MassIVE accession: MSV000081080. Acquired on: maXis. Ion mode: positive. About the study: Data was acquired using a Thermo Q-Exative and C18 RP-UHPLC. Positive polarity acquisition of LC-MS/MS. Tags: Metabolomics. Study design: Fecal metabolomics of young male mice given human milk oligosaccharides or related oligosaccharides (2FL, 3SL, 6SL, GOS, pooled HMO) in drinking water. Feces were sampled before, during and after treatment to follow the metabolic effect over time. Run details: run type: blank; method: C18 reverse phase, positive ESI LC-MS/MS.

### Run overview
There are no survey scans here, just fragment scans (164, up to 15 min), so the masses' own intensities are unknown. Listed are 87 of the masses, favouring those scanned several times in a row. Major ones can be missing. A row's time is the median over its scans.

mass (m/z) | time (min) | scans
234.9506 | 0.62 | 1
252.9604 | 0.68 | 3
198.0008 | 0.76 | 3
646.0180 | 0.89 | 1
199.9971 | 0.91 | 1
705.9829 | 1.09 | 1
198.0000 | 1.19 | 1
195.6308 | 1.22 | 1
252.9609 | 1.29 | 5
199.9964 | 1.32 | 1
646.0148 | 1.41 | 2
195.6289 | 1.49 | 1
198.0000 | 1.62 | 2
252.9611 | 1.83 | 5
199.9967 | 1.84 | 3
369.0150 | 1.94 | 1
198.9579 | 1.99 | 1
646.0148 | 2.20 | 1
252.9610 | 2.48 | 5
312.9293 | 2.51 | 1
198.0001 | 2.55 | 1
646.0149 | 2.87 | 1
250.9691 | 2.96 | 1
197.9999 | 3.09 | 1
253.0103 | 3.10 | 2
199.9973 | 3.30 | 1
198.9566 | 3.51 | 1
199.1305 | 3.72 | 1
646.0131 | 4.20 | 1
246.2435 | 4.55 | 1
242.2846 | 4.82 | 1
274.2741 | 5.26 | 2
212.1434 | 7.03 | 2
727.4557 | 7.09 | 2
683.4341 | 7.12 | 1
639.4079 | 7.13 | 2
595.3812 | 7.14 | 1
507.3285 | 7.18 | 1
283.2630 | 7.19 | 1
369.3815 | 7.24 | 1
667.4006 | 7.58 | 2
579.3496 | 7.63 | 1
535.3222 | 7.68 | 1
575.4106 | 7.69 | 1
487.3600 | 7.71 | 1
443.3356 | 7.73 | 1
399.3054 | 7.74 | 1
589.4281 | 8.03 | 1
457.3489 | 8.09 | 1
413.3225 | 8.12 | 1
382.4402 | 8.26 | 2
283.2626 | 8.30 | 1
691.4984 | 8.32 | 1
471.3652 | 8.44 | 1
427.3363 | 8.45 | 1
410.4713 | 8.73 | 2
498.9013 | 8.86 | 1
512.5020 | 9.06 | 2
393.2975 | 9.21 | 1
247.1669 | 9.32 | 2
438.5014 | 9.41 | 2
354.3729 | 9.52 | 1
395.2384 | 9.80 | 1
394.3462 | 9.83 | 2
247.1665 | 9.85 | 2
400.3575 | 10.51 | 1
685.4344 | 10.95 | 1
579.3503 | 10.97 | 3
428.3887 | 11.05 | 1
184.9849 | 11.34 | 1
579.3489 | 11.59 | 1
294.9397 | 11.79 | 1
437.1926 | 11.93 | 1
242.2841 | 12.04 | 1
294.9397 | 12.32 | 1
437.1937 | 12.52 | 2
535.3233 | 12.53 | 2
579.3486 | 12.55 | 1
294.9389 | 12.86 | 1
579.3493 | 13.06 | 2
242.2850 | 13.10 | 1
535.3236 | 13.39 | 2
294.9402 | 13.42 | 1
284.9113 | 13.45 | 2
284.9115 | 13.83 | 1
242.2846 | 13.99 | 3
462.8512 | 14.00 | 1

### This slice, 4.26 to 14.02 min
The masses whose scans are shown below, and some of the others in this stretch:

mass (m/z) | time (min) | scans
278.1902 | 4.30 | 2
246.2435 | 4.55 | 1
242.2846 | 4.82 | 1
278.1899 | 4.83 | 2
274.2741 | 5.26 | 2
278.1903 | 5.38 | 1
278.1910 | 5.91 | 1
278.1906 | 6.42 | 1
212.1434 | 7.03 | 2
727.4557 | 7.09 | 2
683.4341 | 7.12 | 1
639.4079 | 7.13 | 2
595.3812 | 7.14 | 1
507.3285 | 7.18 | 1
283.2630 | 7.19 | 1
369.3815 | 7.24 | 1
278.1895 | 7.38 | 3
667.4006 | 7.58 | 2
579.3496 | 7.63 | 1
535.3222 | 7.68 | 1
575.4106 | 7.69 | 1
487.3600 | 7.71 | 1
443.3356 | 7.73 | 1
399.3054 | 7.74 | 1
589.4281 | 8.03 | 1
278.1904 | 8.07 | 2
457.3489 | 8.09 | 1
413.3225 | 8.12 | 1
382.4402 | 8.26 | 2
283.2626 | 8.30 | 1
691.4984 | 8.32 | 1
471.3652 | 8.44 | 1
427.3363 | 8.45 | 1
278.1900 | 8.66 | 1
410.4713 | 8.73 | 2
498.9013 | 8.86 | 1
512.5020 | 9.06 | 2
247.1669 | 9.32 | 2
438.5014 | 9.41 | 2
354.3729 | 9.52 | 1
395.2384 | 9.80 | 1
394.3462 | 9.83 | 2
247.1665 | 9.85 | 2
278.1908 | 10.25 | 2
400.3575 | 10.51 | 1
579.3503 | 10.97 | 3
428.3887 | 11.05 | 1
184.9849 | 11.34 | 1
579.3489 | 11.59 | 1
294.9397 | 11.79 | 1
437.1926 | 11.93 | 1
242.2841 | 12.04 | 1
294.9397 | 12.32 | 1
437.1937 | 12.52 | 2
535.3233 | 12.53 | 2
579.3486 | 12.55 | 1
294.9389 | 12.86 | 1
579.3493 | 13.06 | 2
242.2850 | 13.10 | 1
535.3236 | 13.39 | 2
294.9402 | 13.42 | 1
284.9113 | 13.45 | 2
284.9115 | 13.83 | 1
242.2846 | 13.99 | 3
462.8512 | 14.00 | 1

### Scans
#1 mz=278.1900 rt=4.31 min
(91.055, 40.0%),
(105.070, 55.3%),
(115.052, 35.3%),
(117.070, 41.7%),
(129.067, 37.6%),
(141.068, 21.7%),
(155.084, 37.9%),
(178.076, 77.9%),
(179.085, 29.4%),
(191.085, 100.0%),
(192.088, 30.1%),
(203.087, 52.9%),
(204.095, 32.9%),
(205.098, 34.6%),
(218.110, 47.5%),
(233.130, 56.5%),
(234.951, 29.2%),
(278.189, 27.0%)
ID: Ion formula C20H24N+; adduct and structure open. Some main peaks are unassigned, so the spectrum may be mixed.

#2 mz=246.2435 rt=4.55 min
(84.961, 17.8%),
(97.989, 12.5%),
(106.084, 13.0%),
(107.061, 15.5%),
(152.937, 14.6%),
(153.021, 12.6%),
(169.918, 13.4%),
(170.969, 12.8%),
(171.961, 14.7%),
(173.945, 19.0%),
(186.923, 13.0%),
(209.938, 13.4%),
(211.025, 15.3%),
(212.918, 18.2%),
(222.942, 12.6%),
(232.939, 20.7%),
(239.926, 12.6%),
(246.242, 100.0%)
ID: Tentative composition C14H32NO2+. Some main peaks are unassigned, so the spectrum may be mixed.

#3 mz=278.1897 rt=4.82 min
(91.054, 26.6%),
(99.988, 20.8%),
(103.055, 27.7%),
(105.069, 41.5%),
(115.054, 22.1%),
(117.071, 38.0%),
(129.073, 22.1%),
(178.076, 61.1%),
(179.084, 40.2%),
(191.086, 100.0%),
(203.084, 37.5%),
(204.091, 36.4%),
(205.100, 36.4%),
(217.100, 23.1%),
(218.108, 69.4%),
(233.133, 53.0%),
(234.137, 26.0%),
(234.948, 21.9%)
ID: Ion formula C20H24N+; adduct and structure open.

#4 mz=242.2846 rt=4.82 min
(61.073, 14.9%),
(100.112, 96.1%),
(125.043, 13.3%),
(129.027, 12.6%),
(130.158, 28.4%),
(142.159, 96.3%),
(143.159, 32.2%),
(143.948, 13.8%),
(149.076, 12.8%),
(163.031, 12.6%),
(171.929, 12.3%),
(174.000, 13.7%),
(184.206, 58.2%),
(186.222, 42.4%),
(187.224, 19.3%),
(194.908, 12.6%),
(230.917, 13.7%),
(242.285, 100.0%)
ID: Ion formula C16H36N+; adduct and structure open.

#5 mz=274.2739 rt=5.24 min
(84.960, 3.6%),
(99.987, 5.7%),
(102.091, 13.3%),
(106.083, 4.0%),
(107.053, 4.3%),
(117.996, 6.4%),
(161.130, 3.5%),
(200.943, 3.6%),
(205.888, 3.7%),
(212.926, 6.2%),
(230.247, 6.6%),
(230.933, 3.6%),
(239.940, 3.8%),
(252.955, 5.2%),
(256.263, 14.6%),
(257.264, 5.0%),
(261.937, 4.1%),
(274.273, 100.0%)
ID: Ion formula C16H36NO2+; adduct and structure open.

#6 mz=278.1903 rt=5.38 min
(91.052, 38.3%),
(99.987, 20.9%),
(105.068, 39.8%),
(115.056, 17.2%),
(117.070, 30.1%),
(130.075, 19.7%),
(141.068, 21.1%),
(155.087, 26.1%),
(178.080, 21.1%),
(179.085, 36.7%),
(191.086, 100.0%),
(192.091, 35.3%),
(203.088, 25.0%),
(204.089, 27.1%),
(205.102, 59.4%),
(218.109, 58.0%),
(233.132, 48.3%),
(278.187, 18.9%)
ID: Ion formula C20H24N+; adduct and structure open. A better scan would help confirm this.

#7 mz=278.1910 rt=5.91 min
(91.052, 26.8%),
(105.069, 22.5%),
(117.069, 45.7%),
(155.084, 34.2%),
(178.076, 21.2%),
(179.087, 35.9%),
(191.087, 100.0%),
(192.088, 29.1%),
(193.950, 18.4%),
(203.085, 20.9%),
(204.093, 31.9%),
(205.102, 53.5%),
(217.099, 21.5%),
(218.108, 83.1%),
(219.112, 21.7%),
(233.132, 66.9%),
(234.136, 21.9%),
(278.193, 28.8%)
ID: Ion formula C20H24N+; adduct and structure open.

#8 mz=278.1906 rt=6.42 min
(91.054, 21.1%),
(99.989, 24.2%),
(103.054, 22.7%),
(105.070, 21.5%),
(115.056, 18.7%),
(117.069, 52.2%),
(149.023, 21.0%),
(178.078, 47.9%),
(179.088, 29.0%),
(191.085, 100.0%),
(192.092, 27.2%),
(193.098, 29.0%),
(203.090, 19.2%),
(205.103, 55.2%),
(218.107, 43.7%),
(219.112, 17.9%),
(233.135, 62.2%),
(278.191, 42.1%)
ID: Ion formula C20H24N+; adduct and structure open. Some main peaks are unassigned, so the spectrum may be mixed.

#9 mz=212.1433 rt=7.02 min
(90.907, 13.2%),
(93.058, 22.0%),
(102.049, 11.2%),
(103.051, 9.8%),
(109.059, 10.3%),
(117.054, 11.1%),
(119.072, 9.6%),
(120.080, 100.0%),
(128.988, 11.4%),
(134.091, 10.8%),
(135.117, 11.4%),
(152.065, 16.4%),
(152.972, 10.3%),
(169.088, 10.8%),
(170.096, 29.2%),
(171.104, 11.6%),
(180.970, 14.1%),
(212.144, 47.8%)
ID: C15H18N+; most likely C15H17N as [M+H]+. No structure assigned. Confidence 0.82.
Structure candidates, most likely first: 21% N-phenyl-4-propan-2-ylaniline, CC(C)c1ccc(Nc2ccccc2)cc1 as [M+H]+; 4% benzyl-dimethyl-phenylazanium, C[N+](C)(Cc1ccccc1)c1ccccc1 as [M]+; 75% not listed
Annotated peaks: m/z 212.144 C15H18N+ precursor; m/z 170.096 C12H12N+ loss of C3H6; m/z 135.117 C10H15+ loss of C5H3N; m/z 120.080 C8H10N+ loss of C7H8

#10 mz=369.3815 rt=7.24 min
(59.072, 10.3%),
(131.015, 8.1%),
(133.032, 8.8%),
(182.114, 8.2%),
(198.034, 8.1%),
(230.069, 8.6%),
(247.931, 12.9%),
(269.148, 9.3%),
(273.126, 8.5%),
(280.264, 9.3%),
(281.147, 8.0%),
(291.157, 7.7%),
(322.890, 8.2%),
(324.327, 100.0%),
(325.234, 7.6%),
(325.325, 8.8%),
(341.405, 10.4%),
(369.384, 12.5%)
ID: C23H49N2O+; most likely C23H48N2O as [M+H]+. No structure assigned. A better scan would help confirm this. Confidence 0.78.
Structure candidates for C23H48N2O [M+H]+, most likely first: 27% Stearamidopropyl dimethylamine, CCCCCCCCCCCCCCCCCC(=O)NCCCN(C)C; 11% N-[3-(dimethylamino)propyl]-16-methylheptadecanamide, CC(C)CCCCCCCCCCCCCCC(=O)NCCCN(C)C; 3% N-[1-(dimethylamino)propan-2-yl]octadecanamide, CCCCCCCCCCCCCCCCCC(=O)NC(C)CN(C)C; 59% not listed
Annotated peaks: m/z 369.384 C23H49N2O+ precursor; m/z 324.327 C21H42NO+ loss of C2H7N

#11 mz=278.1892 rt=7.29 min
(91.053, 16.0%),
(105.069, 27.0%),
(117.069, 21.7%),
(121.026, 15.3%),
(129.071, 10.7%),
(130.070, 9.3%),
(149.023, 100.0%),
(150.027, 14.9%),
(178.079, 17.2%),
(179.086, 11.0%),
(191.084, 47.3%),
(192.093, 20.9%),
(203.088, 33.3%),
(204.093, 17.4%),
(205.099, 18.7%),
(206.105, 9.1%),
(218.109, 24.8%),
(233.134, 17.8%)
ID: Ion formula C20H24N+; adduct and structure open. Confidence 0.99. Likely class: Dibenzocycloheptenes.
Annotated peaks: m/z 233.134 C18H17+ loss of C2H7N; m/z 191.084 C15H11+ loss of C5H13N; m/z 179.086 C14H11+ loss of C6H13N; m/z 129.071 C10H9+; m/z 117.069 C9H9+; m/z 105.069 C8H9+; m/z 91.053 C7H7+

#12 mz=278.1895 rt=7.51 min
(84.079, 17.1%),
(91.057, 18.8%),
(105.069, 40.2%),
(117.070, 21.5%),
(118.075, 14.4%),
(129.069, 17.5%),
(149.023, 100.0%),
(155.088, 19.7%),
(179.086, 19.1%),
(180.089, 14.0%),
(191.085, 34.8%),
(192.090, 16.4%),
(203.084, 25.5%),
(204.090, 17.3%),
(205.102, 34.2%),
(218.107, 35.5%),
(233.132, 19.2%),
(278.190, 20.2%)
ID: Ion formula C20H24N+; adduct and structure open. A better scan would help confirm this. Some main peaks are unassigned, so the spectrum may be mixed.

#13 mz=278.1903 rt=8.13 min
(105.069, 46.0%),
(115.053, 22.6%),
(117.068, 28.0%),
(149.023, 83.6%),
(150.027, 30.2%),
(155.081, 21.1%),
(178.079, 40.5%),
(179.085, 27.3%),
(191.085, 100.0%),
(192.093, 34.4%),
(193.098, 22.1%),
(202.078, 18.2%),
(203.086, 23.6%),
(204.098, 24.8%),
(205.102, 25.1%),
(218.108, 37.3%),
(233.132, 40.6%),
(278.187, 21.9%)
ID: Ion formula C20H24N+; adduct and structure open.

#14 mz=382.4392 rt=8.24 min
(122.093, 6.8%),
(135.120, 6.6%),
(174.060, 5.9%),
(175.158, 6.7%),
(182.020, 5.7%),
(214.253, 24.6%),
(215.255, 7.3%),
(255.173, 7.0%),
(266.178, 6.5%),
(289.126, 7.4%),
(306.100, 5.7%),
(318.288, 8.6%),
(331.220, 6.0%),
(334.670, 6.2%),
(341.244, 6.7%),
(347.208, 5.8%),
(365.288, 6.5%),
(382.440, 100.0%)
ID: Tentative composition C26H56N+. A better scan would help confirm this.

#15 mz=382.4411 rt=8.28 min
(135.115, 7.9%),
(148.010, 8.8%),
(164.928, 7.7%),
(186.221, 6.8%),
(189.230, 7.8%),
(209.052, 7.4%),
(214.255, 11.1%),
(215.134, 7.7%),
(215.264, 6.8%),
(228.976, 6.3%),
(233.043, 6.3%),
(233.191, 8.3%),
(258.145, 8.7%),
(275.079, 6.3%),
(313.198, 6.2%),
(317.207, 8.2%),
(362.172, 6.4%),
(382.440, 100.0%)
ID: Tentative composition C26H56N+.

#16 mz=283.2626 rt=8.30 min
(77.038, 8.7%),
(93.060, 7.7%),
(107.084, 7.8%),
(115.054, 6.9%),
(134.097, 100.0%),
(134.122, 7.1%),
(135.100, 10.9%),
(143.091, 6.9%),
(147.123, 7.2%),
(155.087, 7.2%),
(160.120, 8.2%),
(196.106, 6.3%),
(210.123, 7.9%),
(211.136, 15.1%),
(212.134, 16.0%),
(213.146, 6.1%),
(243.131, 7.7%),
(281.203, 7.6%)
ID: Tentative composition C18H35O2+. A better scan would help confirm this. Some main peaks are unassigned, so the spectrum may be mixed.

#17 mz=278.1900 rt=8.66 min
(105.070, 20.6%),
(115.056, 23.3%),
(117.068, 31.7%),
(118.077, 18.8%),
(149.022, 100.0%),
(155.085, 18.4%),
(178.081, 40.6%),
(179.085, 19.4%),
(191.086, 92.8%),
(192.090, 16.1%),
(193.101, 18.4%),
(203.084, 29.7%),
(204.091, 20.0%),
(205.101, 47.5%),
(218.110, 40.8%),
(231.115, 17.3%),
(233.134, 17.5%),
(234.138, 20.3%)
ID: Ion formula C20H24N+; adduct and structure open. A better scan would help confirm this.

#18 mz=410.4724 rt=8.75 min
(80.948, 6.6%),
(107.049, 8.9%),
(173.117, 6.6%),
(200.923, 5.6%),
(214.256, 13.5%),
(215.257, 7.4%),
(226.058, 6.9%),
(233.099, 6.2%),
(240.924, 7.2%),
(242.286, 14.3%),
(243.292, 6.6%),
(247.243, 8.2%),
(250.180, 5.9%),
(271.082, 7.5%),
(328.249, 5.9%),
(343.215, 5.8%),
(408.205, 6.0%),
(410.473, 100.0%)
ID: Tentative composition C28H60N+.

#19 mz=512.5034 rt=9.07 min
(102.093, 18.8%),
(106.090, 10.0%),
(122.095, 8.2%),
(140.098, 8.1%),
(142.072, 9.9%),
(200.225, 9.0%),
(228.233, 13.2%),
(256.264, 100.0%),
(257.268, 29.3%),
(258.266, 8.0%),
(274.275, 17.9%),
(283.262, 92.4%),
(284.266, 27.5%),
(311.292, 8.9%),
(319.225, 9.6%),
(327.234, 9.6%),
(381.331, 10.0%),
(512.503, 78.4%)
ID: Ion formula C32H66NO3+; adduct and structure open. A better scan would help confirm this. Confidence 0.94.
Annotated peaks: m/z 512.503 C32H66NO3+ precursor; m/z 311.292 C20H39O2+; m/z 283.262 C18H35O2+; m/z 274.275 C16H36NO2+; m/z 256.264 C16H34NO+; m/z 228.233 C14H30NO+; m/z 122.095 C8H12N+

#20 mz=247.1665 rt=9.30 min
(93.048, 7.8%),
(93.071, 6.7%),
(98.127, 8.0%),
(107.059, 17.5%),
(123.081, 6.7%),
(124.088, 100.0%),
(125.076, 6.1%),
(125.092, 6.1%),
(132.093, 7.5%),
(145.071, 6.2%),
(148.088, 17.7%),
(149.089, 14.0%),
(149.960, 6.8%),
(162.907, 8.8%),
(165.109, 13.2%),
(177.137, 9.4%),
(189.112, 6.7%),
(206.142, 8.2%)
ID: Tentative composition C12H19N6+. A better scan would help confirm this. Confidence 0.84.
Annotated peaks: m/z 206.142 C10H16N5+ loss of C2H3N; m/z 189.112 C10H13N4+ loss of C2H6N2; m/z 124.088 C6H10N3+

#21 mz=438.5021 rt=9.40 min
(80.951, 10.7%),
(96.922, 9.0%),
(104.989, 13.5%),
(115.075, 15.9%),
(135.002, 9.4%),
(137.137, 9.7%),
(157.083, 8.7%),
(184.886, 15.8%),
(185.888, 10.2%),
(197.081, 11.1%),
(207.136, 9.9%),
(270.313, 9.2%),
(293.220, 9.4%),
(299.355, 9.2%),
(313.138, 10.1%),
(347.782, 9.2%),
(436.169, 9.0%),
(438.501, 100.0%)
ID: Tentative composition C30H64N+. A better scan would help confirm this.

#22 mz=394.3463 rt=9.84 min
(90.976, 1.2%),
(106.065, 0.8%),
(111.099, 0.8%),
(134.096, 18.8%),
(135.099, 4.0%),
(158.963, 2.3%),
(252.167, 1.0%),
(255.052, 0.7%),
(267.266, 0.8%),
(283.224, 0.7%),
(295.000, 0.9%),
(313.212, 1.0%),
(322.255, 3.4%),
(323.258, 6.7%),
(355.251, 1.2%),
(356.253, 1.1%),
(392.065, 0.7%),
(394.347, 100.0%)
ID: Tentatively DODPA, CC(C)(C)CC(C)(C)c1ccc(Nc2ccc(C(C)(C)CC(C)(C)C)cc2)cc1 or a related isomer (C28H43N, [M+H]+). A better scan would help confirm this. Confidence 0.52.
Structure candidates for C28H43N [M+H]+, most likely first: 28% DODPA, CC(C)(C)CC(C)(C)c1ccc(Nc2ccc(C(C)(C)CC(C)(C)C)cc2)cc1; 72% not listed
Annotated peaks: m/z 394.347 C28H44N+ precursor; m/z 322.255 C23H32N+ loss of C5H12; m/z 134.096 C9H12N+; m/z 106.065 C7H8N+

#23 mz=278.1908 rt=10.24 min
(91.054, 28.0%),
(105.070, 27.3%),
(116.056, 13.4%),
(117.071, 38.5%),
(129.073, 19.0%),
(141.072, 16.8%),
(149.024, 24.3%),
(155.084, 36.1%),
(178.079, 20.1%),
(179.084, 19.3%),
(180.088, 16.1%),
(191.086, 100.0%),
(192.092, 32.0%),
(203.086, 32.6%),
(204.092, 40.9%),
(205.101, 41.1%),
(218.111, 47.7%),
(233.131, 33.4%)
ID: Ion formula C20H24N+; adduct and structure open. A better scan would help confirm this.

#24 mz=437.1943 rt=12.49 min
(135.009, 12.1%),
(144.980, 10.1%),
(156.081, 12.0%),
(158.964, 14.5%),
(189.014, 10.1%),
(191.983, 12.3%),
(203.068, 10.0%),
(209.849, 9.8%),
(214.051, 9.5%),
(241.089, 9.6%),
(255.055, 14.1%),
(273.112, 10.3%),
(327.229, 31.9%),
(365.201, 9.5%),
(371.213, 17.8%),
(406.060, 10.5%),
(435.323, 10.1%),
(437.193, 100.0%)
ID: Small ions: 156.081 C11H10N+.

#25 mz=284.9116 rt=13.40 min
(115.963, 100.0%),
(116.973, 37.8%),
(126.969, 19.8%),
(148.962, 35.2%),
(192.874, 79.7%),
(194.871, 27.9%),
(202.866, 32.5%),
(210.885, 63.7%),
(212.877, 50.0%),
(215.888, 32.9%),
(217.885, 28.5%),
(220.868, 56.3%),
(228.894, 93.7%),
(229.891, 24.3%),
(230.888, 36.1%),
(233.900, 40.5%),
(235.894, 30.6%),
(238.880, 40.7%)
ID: Reads as inorganic or metal-containing ion. Confidence 0.80.

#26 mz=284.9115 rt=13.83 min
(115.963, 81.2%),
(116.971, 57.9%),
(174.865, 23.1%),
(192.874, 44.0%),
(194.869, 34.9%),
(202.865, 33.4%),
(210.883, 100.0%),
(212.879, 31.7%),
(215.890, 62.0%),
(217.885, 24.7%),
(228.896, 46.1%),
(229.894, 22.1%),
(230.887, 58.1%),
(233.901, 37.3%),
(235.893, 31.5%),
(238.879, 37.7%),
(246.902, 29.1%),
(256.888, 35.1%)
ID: Reads as inorganic or metal-containing ion. Confidence 0.80.

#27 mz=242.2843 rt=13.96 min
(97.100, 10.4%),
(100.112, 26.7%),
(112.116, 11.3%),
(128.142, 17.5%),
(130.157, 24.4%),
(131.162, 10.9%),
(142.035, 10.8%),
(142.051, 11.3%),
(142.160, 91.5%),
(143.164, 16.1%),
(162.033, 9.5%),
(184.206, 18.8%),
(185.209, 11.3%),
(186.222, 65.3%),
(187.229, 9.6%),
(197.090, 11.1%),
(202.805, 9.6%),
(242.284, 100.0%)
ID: Ion formula C16H36N+; adduct and structure open. A better scan would help confirm this. Confidence 0.96.
Annotated peaks: m/z 242.284 C16H36N+ precursor; m/z 186.222 C12H28N+ loss of C4H8; m/z 184.206 C12H26N+ loss of C4H10; m/z 142.160 C9H20N+; m/z 128.142 C8H18N+; m/z 100.112 C6H14N+

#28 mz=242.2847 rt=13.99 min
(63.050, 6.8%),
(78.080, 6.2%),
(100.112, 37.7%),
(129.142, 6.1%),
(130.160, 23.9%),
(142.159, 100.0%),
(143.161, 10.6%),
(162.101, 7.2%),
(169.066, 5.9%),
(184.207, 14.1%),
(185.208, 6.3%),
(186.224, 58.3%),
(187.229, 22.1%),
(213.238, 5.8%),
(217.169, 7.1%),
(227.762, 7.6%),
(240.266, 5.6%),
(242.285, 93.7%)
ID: Ion formula C16H36N+; adduct and structure open. A better scan would help confirm this. Confidence 0.98.
Annotated peaks: m/z 242.285 C16H36N+ precursor; m/z 184.207 C12H26N+ loss of C4H10; m/z 142.159 C9H20N+; m/z 130.160 C8H20N+; m/z 100.112 C6H14N+

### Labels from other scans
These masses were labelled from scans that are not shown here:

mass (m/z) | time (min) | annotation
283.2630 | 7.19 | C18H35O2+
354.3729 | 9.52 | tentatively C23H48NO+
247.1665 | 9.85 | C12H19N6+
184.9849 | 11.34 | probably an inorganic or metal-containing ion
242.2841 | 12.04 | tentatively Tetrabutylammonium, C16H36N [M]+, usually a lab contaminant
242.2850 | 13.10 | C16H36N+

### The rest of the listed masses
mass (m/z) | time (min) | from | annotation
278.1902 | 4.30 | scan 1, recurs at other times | probably C20H24N+ (the spectrum may be mixed) (perhaps background, or a peak's tail)
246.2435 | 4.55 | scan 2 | tentatively C14H32NO2+ (the spectrum may be mixed)
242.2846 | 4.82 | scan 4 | probably C16H36N+
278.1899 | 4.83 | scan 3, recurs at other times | probably C20H24N+ (perhaps background, or a peak's tail)
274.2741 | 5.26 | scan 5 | probably C16H36NO2+
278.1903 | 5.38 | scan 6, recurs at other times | probably C20H24N+ (perhaps background, or a peak's tail)
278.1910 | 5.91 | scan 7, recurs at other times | probably C20H24N+ (perhaps background, or a peak's tail)
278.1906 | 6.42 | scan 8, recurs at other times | probably C20H24N+ (the spectrum may be mixed) (perhaps background, or a peak's tail)
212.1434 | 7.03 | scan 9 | probably C15H17N [M+H]+
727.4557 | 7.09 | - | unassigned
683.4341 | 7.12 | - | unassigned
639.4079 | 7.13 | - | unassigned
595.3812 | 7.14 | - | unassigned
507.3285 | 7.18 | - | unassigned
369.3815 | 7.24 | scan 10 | probably C23H48N2O [M+H]+
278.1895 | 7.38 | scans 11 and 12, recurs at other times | C20H24N+ (perhaps background, or a peak's tail)
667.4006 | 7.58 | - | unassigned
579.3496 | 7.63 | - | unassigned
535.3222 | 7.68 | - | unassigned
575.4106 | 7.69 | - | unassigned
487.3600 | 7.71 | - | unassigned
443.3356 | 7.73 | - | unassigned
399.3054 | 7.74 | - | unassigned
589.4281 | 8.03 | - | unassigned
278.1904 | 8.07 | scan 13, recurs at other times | probably C20H24N+ (perhaps background, or a peak's tail)
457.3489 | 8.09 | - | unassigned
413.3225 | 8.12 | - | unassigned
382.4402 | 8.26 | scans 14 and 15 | tentatively C26H56N+
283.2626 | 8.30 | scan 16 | tentatively C18H35O2+ (the spectrum may be mixed)
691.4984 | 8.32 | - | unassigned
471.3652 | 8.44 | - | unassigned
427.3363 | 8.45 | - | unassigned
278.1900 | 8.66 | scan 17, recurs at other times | probably C20H24N+ (perhaps background, or a peak's tail)
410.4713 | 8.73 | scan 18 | tentatively C28H60N+
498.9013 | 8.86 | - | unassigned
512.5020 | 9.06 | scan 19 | probably C32H66NO3+
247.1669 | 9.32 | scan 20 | tentatively C12H19N6+
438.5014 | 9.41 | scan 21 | tentatively C30H64N+
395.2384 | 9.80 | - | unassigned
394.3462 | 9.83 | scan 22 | tentatively DODPA or an isomer, C28H43N [M+H]+, usually a lab contaminant
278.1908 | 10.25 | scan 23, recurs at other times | probably C20H24N+ (perhaps background, or a peak's tail)
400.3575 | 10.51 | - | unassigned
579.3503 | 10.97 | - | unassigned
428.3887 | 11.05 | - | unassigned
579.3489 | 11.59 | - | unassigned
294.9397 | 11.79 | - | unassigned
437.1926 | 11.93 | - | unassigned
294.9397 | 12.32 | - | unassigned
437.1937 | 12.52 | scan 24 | unassigned
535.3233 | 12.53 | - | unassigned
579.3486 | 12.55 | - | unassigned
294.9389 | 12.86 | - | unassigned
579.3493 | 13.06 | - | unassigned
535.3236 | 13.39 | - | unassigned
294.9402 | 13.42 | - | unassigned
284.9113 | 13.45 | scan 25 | probably an inorganic or metal-containing ion
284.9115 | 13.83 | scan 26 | probably an inorganic or metal-containing ion
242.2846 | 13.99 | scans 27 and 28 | probably C16H36N+
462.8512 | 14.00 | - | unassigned